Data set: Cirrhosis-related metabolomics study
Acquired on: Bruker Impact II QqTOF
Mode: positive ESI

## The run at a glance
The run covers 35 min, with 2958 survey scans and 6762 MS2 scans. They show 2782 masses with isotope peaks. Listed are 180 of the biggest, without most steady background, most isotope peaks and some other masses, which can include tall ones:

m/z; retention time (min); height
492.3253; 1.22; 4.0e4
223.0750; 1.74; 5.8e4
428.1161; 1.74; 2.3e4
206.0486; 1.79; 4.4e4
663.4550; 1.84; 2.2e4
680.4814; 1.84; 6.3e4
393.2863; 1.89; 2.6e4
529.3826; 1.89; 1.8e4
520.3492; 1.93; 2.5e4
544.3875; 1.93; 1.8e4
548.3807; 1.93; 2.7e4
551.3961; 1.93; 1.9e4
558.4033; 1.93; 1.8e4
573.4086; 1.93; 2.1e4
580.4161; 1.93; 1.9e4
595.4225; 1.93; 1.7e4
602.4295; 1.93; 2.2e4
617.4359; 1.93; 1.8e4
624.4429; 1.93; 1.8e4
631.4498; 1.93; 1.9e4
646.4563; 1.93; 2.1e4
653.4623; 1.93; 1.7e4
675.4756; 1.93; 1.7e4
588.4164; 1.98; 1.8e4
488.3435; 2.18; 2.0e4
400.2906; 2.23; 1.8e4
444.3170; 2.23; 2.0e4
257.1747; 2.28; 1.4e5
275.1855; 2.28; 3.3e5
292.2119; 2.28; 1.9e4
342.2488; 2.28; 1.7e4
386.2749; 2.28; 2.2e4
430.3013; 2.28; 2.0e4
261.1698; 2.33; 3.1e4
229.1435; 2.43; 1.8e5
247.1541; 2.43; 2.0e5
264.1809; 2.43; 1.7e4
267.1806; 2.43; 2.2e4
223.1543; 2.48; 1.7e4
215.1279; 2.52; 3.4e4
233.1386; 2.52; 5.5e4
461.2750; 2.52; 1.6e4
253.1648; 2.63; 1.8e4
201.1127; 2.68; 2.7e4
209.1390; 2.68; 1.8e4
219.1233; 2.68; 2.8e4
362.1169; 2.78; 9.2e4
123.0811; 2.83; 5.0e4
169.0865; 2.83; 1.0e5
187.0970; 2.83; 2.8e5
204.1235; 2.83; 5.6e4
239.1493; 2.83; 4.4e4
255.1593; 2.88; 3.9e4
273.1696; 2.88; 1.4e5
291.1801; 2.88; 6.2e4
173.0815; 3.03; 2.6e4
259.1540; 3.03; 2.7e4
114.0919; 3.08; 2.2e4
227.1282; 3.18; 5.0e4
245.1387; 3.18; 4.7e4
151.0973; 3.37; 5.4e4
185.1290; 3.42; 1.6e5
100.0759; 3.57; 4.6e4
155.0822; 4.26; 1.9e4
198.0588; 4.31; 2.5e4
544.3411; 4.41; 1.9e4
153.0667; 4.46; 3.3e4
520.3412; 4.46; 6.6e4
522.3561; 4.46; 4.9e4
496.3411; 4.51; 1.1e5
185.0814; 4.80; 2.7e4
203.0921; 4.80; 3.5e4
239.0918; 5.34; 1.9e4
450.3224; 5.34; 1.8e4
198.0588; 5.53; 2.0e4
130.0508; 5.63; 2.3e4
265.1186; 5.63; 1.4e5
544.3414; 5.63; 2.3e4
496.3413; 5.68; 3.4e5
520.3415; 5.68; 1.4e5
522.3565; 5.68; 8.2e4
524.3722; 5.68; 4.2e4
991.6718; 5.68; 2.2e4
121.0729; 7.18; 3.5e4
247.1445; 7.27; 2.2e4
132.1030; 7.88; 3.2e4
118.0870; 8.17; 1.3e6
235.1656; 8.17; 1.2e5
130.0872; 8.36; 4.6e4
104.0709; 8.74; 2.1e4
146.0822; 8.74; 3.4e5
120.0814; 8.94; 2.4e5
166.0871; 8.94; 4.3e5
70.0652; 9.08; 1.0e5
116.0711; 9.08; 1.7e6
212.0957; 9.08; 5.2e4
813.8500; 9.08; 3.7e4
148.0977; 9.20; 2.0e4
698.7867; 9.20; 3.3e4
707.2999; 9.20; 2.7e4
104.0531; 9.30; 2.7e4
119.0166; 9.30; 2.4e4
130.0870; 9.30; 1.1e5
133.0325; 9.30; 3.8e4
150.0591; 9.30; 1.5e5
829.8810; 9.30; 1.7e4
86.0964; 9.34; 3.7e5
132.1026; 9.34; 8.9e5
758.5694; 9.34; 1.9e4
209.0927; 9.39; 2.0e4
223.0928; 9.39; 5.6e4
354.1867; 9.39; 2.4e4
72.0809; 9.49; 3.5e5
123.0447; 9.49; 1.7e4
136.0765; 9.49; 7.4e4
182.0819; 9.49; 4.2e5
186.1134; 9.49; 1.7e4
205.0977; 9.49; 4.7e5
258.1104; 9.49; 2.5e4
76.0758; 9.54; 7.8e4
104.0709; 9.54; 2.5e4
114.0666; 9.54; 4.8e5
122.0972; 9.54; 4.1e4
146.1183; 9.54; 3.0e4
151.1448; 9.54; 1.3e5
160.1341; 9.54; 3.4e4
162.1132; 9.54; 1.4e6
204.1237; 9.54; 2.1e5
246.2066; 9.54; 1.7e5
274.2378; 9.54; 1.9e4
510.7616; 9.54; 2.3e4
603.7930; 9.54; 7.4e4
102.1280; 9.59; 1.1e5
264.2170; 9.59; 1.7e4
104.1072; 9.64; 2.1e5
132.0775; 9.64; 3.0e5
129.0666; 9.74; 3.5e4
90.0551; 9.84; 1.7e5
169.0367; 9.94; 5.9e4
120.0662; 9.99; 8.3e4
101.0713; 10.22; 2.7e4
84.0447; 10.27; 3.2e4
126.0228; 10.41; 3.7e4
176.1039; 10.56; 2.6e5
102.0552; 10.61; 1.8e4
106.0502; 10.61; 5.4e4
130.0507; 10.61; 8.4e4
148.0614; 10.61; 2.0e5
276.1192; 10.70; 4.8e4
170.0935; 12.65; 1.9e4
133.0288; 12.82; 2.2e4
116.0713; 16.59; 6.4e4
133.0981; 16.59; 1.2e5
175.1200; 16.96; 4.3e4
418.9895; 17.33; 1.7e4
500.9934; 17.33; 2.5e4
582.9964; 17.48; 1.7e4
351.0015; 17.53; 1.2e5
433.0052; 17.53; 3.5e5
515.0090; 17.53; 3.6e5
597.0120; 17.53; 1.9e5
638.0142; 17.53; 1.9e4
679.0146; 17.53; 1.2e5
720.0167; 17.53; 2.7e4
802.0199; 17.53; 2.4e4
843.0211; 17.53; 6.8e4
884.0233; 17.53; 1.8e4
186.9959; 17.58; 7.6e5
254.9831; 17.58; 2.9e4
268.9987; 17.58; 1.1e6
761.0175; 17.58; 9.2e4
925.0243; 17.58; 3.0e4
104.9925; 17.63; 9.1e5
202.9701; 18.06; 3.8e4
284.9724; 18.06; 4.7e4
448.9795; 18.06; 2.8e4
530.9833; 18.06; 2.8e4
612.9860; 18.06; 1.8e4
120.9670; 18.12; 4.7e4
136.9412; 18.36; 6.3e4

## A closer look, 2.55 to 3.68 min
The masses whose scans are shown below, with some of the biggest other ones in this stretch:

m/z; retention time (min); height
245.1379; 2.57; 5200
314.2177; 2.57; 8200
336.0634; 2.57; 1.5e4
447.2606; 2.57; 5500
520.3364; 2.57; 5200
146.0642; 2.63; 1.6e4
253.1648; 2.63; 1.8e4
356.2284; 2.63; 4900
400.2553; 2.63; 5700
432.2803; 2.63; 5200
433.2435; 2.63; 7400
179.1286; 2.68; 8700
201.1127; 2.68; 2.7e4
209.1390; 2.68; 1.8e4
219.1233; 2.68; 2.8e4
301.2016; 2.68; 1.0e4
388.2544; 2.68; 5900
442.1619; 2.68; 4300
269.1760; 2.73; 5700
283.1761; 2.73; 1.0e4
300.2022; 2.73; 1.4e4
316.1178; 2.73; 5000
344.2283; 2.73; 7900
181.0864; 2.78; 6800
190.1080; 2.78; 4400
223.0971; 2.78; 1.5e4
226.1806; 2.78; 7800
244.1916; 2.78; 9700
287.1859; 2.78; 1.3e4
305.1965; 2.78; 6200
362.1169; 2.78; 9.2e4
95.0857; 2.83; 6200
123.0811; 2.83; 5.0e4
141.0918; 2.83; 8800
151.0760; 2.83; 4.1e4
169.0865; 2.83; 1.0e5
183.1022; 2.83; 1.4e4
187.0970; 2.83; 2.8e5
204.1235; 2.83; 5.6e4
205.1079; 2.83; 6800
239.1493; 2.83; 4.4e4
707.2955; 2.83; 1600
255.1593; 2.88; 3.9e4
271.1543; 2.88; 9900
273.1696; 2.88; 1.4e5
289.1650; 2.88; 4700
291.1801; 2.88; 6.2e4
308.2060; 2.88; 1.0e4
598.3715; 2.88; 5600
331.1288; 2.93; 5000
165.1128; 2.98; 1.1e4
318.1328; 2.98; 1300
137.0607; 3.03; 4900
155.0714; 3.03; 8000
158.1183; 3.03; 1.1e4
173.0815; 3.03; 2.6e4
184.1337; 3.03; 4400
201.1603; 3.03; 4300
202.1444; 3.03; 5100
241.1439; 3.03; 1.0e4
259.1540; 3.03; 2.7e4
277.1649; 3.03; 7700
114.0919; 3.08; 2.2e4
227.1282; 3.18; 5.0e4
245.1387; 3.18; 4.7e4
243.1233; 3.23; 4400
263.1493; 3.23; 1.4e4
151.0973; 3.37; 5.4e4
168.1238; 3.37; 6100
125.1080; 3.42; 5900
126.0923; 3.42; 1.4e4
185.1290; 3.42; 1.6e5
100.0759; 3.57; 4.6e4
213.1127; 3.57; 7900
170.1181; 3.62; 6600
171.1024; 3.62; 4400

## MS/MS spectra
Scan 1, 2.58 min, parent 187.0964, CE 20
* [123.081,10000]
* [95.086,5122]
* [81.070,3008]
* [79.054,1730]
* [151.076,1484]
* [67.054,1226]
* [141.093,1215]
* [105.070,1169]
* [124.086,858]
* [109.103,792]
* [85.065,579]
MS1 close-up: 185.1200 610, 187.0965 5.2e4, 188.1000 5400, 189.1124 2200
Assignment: Composition C9H15O4+; not identified further.

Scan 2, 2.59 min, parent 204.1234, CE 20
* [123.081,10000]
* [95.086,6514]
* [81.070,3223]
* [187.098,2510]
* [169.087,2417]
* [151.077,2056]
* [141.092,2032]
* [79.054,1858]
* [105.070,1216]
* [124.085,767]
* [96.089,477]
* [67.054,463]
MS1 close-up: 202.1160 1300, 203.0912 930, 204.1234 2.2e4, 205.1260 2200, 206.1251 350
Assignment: Elutes with scan 1, and together they fit one molecule, C9H14O4, as [M+H]+ there and [M+NH4]+ here. That would make the ion C9H18NO4+.

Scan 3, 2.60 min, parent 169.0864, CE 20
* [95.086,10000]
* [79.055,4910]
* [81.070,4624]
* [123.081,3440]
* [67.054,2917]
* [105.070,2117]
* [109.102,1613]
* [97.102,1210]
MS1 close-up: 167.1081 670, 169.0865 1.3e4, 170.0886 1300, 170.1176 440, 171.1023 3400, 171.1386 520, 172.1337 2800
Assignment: Elutes with scan 2, and together they fit one molecule, C9H14O4, as [M+NH4]+ there and [M+H-H2O]+ here. That would make the ion C9H13O3+.

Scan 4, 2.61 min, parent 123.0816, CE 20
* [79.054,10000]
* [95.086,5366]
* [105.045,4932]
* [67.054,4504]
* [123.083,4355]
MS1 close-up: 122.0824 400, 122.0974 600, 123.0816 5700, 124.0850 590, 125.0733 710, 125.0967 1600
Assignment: Comes out with scan 2, whose fragments include this mass, so it may be a piece formed before the scan. Going by this scan only: Ion C8H11O+, likely [M+H]+ of C8H10O; structure open.
Possible structures for C8H10O [M+H]+ (probability): 5% 1-Phenylethanol, CC(O)c1ccccc1 | 4% 2-Phenylethanol, OCCc1ccccc1 | 3% 2-Ethylphenol, CCc1ccccc1O | 88% none of these

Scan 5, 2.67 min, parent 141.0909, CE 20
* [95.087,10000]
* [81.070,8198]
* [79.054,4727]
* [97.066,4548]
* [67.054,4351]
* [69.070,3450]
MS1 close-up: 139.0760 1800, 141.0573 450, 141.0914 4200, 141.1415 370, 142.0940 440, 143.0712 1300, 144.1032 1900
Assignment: Elutes with scan 2, which has this ion among its fragments, so it may be a piece broken off in the ion source. Going by this scan only: Ion C8H13O2+, likely [M+H]+ of C8H12O2; structure open.

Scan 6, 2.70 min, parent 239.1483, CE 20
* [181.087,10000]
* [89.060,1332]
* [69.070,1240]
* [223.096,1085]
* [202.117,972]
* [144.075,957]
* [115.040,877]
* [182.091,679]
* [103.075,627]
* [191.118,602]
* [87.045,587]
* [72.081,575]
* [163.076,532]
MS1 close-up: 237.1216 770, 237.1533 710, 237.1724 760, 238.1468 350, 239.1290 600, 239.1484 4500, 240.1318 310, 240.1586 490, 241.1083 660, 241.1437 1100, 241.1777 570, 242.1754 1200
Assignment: Ion formula probably C10H23O6+. This scan alone may not settle the call. Much of the strong signal is not assigned to this ion.

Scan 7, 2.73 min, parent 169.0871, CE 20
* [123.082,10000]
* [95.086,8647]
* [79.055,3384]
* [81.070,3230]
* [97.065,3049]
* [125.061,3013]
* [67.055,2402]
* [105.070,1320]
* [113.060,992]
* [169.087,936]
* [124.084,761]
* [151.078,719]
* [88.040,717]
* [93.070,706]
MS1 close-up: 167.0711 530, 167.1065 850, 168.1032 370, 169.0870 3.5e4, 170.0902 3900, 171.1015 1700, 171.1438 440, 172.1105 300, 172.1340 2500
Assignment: Comes out with scan 2, and together they fit one molecule, C9H14O4, as [M+NH4]+ there and [M+H-H2O]+ here. So this ion is probably C9H13O3+.

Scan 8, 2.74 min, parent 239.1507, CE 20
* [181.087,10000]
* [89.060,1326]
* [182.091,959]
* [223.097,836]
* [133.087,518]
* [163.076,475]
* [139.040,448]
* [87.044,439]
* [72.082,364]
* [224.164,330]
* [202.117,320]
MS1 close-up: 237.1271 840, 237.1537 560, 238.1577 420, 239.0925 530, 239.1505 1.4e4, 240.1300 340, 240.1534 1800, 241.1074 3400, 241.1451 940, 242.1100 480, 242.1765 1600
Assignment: Composition C10H23O6+; not identified further. This scan alone may not settle the call. Much of the strong signal is not assigned to this ion.

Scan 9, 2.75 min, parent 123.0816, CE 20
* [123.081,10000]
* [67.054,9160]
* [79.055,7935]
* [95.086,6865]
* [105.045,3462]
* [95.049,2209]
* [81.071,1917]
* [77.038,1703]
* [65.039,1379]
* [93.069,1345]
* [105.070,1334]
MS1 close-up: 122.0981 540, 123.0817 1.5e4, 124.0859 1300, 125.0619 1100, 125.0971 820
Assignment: Elutes with scan 2, whose fragments include this mass, so it may be a piece formed before the scan. From this scan alone: Composition C8H11O+; not identified further.

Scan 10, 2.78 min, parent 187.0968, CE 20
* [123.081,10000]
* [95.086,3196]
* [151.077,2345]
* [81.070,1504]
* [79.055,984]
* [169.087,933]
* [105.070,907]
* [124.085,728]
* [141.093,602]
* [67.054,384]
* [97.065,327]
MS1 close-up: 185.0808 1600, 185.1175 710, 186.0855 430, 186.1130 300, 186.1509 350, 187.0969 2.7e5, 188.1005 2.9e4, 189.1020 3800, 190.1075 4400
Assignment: Appears at about the same time as scan 2, and the two masses fit one molecule, C9H14O4, as [M+NH4]+ there and [M+H]+ here. So this ion is probably C9H15O4+.

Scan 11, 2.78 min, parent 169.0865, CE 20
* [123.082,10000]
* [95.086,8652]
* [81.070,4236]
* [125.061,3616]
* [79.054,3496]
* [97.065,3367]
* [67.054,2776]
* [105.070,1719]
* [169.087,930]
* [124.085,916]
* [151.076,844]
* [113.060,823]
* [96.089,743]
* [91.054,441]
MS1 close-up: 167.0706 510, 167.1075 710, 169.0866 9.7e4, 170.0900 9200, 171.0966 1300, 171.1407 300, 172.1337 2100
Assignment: Comes out with scan 2, and together they fit one molecule, C9H14O4, as [M+NH4]+ there and [M+H-H2O]+ here. So this ion is probably C9H13O3+.

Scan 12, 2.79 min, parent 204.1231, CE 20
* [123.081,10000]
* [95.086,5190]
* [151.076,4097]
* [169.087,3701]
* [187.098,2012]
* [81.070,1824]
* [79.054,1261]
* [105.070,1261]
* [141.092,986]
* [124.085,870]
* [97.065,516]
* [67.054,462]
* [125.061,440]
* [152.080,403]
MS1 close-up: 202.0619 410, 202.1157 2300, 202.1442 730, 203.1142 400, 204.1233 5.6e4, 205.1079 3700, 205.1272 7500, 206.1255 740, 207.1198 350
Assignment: This mass peaks at the same time as that of scan 1, and together they fit one molecule, C9H14O4, as [M+H]+ there and [M+NH4]+ here. So this ion is probably C9H18NO4+.

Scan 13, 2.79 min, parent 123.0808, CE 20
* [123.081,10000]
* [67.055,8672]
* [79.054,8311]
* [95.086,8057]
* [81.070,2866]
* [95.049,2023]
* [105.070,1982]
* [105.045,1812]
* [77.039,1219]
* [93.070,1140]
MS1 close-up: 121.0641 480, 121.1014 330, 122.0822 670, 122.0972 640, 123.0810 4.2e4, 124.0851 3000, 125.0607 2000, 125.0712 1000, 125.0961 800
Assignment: This mass peaks at the same time as that of scan 2, whose fragments include this mass, so it may be a piece broken off in the ion source. Without that clue: Composition C8H11O+; not identified further.

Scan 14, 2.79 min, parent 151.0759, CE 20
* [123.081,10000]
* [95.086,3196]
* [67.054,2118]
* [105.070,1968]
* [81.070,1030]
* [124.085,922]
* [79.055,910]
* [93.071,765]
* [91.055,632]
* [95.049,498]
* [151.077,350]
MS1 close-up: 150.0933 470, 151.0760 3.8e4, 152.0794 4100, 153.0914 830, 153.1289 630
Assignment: This mass peaks at the same time as that of scan 2, and the two masses fit one molecule, C9H14O4, as [M+NH4]+ there and [M+H-2H2O]+ here. That would make the ion C9H11O2+.

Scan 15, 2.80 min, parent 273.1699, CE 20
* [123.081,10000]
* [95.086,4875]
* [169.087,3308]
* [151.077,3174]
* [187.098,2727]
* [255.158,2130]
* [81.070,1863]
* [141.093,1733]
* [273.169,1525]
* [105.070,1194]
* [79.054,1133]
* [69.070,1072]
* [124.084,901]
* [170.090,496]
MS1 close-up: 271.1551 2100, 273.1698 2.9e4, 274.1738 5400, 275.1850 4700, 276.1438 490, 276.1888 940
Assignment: Composition C14H25O5+; not identified further.

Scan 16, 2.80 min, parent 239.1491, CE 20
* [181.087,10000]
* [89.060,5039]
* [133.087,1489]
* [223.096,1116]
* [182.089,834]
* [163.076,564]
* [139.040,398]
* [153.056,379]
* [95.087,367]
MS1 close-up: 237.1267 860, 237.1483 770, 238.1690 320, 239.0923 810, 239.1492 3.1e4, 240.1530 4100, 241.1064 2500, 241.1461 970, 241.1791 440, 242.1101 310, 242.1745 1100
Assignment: Composition C10H23O6+; not identified further. This scan alone may not settle the call. Much of the strong signal is not assigned to this ion.

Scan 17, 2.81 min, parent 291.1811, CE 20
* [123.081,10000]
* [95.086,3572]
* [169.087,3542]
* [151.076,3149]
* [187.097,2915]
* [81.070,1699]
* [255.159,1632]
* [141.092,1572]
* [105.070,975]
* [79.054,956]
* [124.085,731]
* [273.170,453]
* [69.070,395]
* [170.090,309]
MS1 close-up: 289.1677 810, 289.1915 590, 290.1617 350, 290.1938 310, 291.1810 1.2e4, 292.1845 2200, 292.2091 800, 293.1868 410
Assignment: Ion C14H27O6+, likely [M+H]+ of C14H26O6; structure open.

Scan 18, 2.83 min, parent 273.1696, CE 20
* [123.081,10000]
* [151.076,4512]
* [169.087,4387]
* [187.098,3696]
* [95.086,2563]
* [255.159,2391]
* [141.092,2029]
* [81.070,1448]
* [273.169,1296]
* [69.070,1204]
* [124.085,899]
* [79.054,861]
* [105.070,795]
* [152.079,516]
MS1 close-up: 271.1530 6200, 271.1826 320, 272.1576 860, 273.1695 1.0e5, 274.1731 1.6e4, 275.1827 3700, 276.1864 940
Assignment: Appears at about the same time as scan 17, and together they fit one molecule, C14H26O6, as [M+H]+ there and [M+H-H2O]+ here. The ion is then C14H25O5+.

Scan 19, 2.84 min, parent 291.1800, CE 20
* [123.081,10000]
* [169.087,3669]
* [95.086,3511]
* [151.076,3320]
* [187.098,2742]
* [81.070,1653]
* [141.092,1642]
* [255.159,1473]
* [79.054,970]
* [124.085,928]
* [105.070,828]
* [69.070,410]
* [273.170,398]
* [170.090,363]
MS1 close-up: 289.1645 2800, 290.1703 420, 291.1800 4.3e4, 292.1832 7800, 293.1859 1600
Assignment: Ion C14H27O6+, likely [M+H]+ of C14H26O6; structure open.

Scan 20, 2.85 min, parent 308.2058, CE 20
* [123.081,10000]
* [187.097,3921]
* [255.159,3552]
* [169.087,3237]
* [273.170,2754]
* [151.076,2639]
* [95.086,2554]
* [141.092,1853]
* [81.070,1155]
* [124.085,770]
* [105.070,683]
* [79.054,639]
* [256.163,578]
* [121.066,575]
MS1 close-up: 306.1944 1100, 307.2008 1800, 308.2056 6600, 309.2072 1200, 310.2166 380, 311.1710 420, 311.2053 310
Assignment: Elutes with scan 17, and together they fit one molecule, C14H26O6, as [M+H]+ there and [M+NH4]+ here. The ion is then C14H30NO6+.

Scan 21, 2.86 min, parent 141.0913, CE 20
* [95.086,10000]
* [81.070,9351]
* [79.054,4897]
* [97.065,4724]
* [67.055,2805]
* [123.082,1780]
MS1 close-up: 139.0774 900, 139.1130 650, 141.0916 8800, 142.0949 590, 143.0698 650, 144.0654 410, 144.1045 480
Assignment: This mass peaks at the same time as that of scan 2, whose fragments include this mass, so it may be a piece broken off in the ion source. From this scan alone: Composition C8H13O2+; not identified further.

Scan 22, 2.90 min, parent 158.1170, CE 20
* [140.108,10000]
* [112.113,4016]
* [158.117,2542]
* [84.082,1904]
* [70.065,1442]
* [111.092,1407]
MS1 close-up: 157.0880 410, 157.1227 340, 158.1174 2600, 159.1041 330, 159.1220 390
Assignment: Ion C8H16NO2+, likely [M+H]+ of C8H15NO2; structure open.
Possible structures for C8H15NO2 [M+H]+ (probability): 10% 1-[(2S)-2-hydroxypropyl]piperidin-2-one, CC(O)CN1CCCCC1=O | 90% none of these

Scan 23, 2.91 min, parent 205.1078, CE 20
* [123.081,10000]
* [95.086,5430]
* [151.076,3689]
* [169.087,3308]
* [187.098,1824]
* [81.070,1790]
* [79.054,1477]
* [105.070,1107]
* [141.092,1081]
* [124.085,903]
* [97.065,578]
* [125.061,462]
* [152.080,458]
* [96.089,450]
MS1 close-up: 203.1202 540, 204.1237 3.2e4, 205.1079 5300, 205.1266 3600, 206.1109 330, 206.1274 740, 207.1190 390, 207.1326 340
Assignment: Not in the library, but it fragments like Hydroxysebacic acid (O=C(O)CCCCCCC(O)CC(=O)O) offset by -14.0157 = -CH2. (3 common, 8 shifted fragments) That gives C9H16O5 ([M+H]+). Treat the relationship as a lead only.

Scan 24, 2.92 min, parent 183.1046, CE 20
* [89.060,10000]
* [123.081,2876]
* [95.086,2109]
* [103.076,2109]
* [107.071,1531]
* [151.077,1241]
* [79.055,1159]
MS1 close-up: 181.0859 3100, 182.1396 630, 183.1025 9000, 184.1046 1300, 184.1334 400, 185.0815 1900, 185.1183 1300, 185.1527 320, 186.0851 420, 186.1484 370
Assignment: Neutral losses: CH4O to 151.077.

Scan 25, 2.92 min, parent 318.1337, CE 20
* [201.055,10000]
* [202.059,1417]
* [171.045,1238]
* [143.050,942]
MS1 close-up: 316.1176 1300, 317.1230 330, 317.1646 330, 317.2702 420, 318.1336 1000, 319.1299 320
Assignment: Composition C17H20NO5+; not identified further.

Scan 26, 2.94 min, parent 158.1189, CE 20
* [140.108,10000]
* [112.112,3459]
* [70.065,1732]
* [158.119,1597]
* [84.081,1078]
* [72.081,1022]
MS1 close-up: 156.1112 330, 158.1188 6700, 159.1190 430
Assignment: Ion C8H16NO2+, likely [M+H]+ of C8H15NO2; structure open.
Possible structures for C8H15NO2 [M+H]+ (probability): 10% 1-[(2S)-2-hydroxypropyl]piperidin-2-one, CC(O)CN1CCCCC1=O | 90% none of these

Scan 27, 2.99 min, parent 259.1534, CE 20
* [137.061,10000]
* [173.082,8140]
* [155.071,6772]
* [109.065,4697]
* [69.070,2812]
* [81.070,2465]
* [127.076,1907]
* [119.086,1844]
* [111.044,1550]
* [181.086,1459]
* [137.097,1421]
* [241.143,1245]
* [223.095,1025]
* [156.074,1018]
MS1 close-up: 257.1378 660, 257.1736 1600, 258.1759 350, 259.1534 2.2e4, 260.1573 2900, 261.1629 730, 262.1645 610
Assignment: Composition C13H23O5+; not identified further.

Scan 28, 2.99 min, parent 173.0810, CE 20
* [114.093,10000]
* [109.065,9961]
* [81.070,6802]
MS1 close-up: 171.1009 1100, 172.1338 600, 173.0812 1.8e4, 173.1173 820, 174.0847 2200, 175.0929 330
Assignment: Appears at about the same time as scan 27, whose fragments include this mass, so it may be a piece formed before the scan. Without that clue: Composition C8H13O4+; not identified further. Another ion of the same compound would help confirm this.

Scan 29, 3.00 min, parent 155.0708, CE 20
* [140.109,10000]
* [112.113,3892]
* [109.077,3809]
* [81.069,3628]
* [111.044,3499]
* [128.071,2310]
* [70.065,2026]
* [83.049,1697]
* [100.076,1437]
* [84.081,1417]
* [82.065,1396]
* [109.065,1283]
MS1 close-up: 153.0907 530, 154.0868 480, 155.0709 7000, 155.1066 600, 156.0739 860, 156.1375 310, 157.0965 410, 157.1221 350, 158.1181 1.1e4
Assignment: Comes out with scan 27, which has this ion among its fragments, so it may be a piece broken off in the ion source. From this scan alone: Neutral losses: CH2O2 to 109.065, C2H2O3 to 81.069.

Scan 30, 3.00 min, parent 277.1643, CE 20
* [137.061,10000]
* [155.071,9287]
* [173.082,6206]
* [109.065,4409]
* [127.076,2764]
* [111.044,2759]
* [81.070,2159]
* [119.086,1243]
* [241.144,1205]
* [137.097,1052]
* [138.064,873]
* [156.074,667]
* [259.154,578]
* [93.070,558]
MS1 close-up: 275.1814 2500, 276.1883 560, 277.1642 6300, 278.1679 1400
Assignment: Composition C13H25O6+; not identified further. Another ion of the same compound would help confirm this.

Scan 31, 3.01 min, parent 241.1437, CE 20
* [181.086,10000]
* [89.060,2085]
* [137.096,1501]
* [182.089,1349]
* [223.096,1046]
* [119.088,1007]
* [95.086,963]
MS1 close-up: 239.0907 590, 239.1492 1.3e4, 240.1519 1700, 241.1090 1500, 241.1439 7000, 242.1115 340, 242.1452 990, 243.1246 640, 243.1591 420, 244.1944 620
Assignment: Appears at about the same time as scan 27, whose fragments include this mass, so it may be a piece broken off in the ion source. From this scan alone: Ion formula probably C13H21O4+. This scan alone may not settle the call.

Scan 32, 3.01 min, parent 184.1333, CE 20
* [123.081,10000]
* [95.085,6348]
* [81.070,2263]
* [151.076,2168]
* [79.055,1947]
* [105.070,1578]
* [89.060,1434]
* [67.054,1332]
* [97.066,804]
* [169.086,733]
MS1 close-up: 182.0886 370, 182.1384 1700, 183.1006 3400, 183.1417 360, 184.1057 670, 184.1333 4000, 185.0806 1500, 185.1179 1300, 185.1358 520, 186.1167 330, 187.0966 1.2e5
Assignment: Composition C10H18NO2+; not identified further.

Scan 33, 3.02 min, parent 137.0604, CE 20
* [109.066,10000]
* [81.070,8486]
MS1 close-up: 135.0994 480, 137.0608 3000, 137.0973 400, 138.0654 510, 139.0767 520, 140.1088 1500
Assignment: Comes out with scan 27, which has this ion among its fragments, so it may be a piece broken off in the ion source. From this scan alone: Composition C8H9O2+; not identified further. May be an in-source fragment.

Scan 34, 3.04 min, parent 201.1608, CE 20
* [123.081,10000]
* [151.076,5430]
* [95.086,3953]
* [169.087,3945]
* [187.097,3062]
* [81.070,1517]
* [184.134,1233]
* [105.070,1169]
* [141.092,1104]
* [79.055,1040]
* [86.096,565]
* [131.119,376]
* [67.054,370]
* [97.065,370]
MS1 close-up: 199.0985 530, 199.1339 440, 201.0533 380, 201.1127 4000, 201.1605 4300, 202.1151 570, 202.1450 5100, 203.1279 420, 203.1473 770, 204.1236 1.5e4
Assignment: Ion formula probably C10H21N2O2+. The spectrum may be mixed.

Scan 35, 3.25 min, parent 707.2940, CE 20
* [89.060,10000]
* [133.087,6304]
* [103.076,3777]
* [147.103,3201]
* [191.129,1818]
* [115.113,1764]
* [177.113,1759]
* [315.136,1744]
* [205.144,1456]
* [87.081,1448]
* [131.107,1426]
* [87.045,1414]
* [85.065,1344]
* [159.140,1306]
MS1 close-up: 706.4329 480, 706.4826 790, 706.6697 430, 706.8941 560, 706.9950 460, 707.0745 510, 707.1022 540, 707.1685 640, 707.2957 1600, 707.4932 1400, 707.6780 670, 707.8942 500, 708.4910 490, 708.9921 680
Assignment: Fragments with one fitting formula: 89.060 C4H9O2+, 87.045 C4H7O2+. Often a marker: 89.060 (polyethylene glycol unit); isomers are possible. The spectrum may be mixed.

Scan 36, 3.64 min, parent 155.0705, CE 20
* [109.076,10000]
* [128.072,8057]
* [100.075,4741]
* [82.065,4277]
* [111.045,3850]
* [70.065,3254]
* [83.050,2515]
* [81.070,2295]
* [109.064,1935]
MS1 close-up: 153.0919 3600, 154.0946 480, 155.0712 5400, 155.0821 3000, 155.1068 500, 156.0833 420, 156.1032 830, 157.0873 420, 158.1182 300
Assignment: This mass peaks at the same time as that of scan 27, which has this ion among its fragments, so it may be a piece broken off in the ion source. Without that clue: Neutral losses: CH2O2 to 109.064, C2H2O3 to 81.070.

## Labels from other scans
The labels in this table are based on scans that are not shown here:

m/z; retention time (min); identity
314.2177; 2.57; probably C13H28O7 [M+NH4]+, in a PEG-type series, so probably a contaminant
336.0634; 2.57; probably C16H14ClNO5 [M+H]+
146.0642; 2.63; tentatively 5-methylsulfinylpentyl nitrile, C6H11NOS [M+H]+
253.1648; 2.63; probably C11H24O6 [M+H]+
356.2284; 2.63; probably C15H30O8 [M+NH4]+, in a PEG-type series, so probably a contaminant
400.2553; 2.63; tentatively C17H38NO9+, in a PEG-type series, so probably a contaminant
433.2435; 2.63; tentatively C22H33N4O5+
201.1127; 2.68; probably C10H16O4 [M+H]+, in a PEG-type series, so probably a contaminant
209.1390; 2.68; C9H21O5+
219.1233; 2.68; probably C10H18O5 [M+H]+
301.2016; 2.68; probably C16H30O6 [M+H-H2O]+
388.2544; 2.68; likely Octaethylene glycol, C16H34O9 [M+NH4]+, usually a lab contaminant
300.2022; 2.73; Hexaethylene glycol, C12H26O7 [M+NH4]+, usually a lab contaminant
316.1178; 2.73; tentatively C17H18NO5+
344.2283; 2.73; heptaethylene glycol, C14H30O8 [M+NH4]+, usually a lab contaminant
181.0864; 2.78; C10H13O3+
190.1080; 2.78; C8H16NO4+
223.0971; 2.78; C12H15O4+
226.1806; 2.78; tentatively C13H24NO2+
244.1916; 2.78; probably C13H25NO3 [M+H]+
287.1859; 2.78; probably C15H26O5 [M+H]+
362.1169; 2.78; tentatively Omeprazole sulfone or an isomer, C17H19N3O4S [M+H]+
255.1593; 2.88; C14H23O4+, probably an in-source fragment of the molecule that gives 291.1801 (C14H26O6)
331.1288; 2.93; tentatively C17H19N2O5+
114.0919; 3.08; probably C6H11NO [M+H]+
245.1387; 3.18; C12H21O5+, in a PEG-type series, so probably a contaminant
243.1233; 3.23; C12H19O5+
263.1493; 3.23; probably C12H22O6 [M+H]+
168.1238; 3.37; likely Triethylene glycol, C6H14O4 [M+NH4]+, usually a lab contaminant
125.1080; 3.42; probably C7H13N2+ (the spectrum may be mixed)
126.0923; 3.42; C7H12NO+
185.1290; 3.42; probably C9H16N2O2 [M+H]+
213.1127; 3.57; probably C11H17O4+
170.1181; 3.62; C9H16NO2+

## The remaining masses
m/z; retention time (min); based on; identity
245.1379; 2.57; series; likely an ethoxylated polymer, in a series with steps of C2H4O
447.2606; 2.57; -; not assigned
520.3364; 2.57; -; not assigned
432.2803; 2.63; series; likely an ethoxylated polymer, in a series with steps of C2H4O
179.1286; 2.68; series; likely an ethoxylated polymer, in a series with steps of C2H4O
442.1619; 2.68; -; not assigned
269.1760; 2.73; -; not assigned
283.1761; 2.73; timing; probably [M+H]+ of the molecule that gives 300.2022 (Hexaethylene glycol), usually a lab contaminant
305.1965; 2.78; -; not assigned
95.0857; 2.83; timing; probably an in-source fragment of the molecule that gives 291.1801 (C14H26O6)
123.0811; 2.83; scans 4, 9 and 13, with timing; C8H11O+, probably an in-source fragment of the molecule that gives 291.1801 (C14H26O6)
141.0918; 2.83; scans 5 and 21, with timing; C8H13O2+, probably an in-source fragment of the molecule that gives 291.1801 (C14H26O6)
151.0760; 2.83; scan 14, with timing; C9H11O2+, probably an in-source fragment of the molecule that gives 291.1801 (C14H26O6)
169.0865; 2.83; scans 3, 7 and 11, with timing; probably [M+H-H2O]+ of the molecule that gives 204.1235 (C9H14O4)
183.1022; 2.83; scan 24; not assigned
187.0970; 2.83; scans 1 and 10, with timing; probably [M+H]+ of the molecule that gives 204.1235 (C9H14O4)
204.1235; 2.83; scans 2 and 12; probably C9H14O4 [M+NH4]+
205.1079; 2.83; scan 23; probably C9H16O5 [M+H]+
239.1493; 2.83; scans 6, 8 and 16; tentatively C10H23O6+ (the spectrum may be mixed)
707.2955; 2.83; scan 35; not assigned
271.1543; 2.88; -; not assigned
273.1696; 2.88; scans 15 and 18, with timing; probably [M+H-H2O]+ of the molecule that gives 291.1801 (C14H26O6)
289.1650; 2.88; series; likely an ethoxylated polymer, in a series with steps of C2H4O
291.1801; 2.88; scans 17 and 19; probably C14H26O6 [M+H]+
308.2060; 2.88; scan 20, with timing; probably [M+NH4]+ of the molecule that gives 291.1801 (C14H26O6)
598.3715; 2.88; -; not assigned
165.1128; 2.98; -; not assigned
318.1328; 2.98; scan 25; C17H20NO5+
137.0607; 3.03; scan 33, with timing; C8H9O2+, probably an in-source fragment of the molecule that gives 277.1649 (C13H25O6+)
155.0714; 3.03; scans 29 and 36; not assigned
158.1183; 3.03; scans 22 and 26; probably C8H15NO2 [M+H]+
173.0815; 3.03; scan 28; probably C8H13O4+
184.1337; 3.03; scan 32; C10H18NO2+
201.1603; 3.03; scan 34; tentatively C10H21N2O2+ (the spectrum may be mixed)
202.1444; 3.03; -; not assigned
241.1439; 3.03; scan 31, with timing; C13H21O4+, probably an in-source fragment of the molecule that gives 277.1649 (C13H25O6+)
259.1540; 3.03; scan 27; C13H23O5+
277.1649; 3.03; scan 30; probably C13H25O6+
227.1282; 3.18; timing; probably [M+H-2H2O]+ of the molecule that gives 263.1493 (C12H22O6)
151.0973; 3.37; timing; probably [M+H]+ of the molecule that gives 168.1238 (likely Triethylene glycol), usually a lab contaminant
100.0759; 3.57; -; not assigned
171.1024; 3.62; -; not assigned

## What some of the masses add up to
- At 2.73 min, 2 masses probably come from one molecule, Hexaethylene glycol (C12H26O7), usually a lab contaminant: 300.2022 [M+NH4]+ and 283.1761 [M+H]+.
- At 2.83 min, 3 masses probably come from one molecule, C9H14O4: 204.1235 [M+NH4]+, 187.0970 [M+H]+ and 169.0865 [M+H-H2O]+.
- At 2.88 min, 8 masses probably come from one molecule, C14H26O6: 291.1801 [M+H]+, 308.2060 [M+NH4]+, 273.1696 [M+H-H2O]+, 95.0857 fragment, 123.0811 fragment, 141.0918 fragment, 151.0760 fragment and 255.1593 fragment.
- At 3.23 min, 2 masses probably come from one molecule, C12H22O6: 263.1493 [M+H]+ and 227.1282 [M+H-2H2O]+.
- At 3.37 min, 2 masses probably come from one molecule, likely Triethylene glycol (C6H14O4), usually a lab contaminant: 168.1238 [M+NH4]+ and 151.0973 [M+H]+.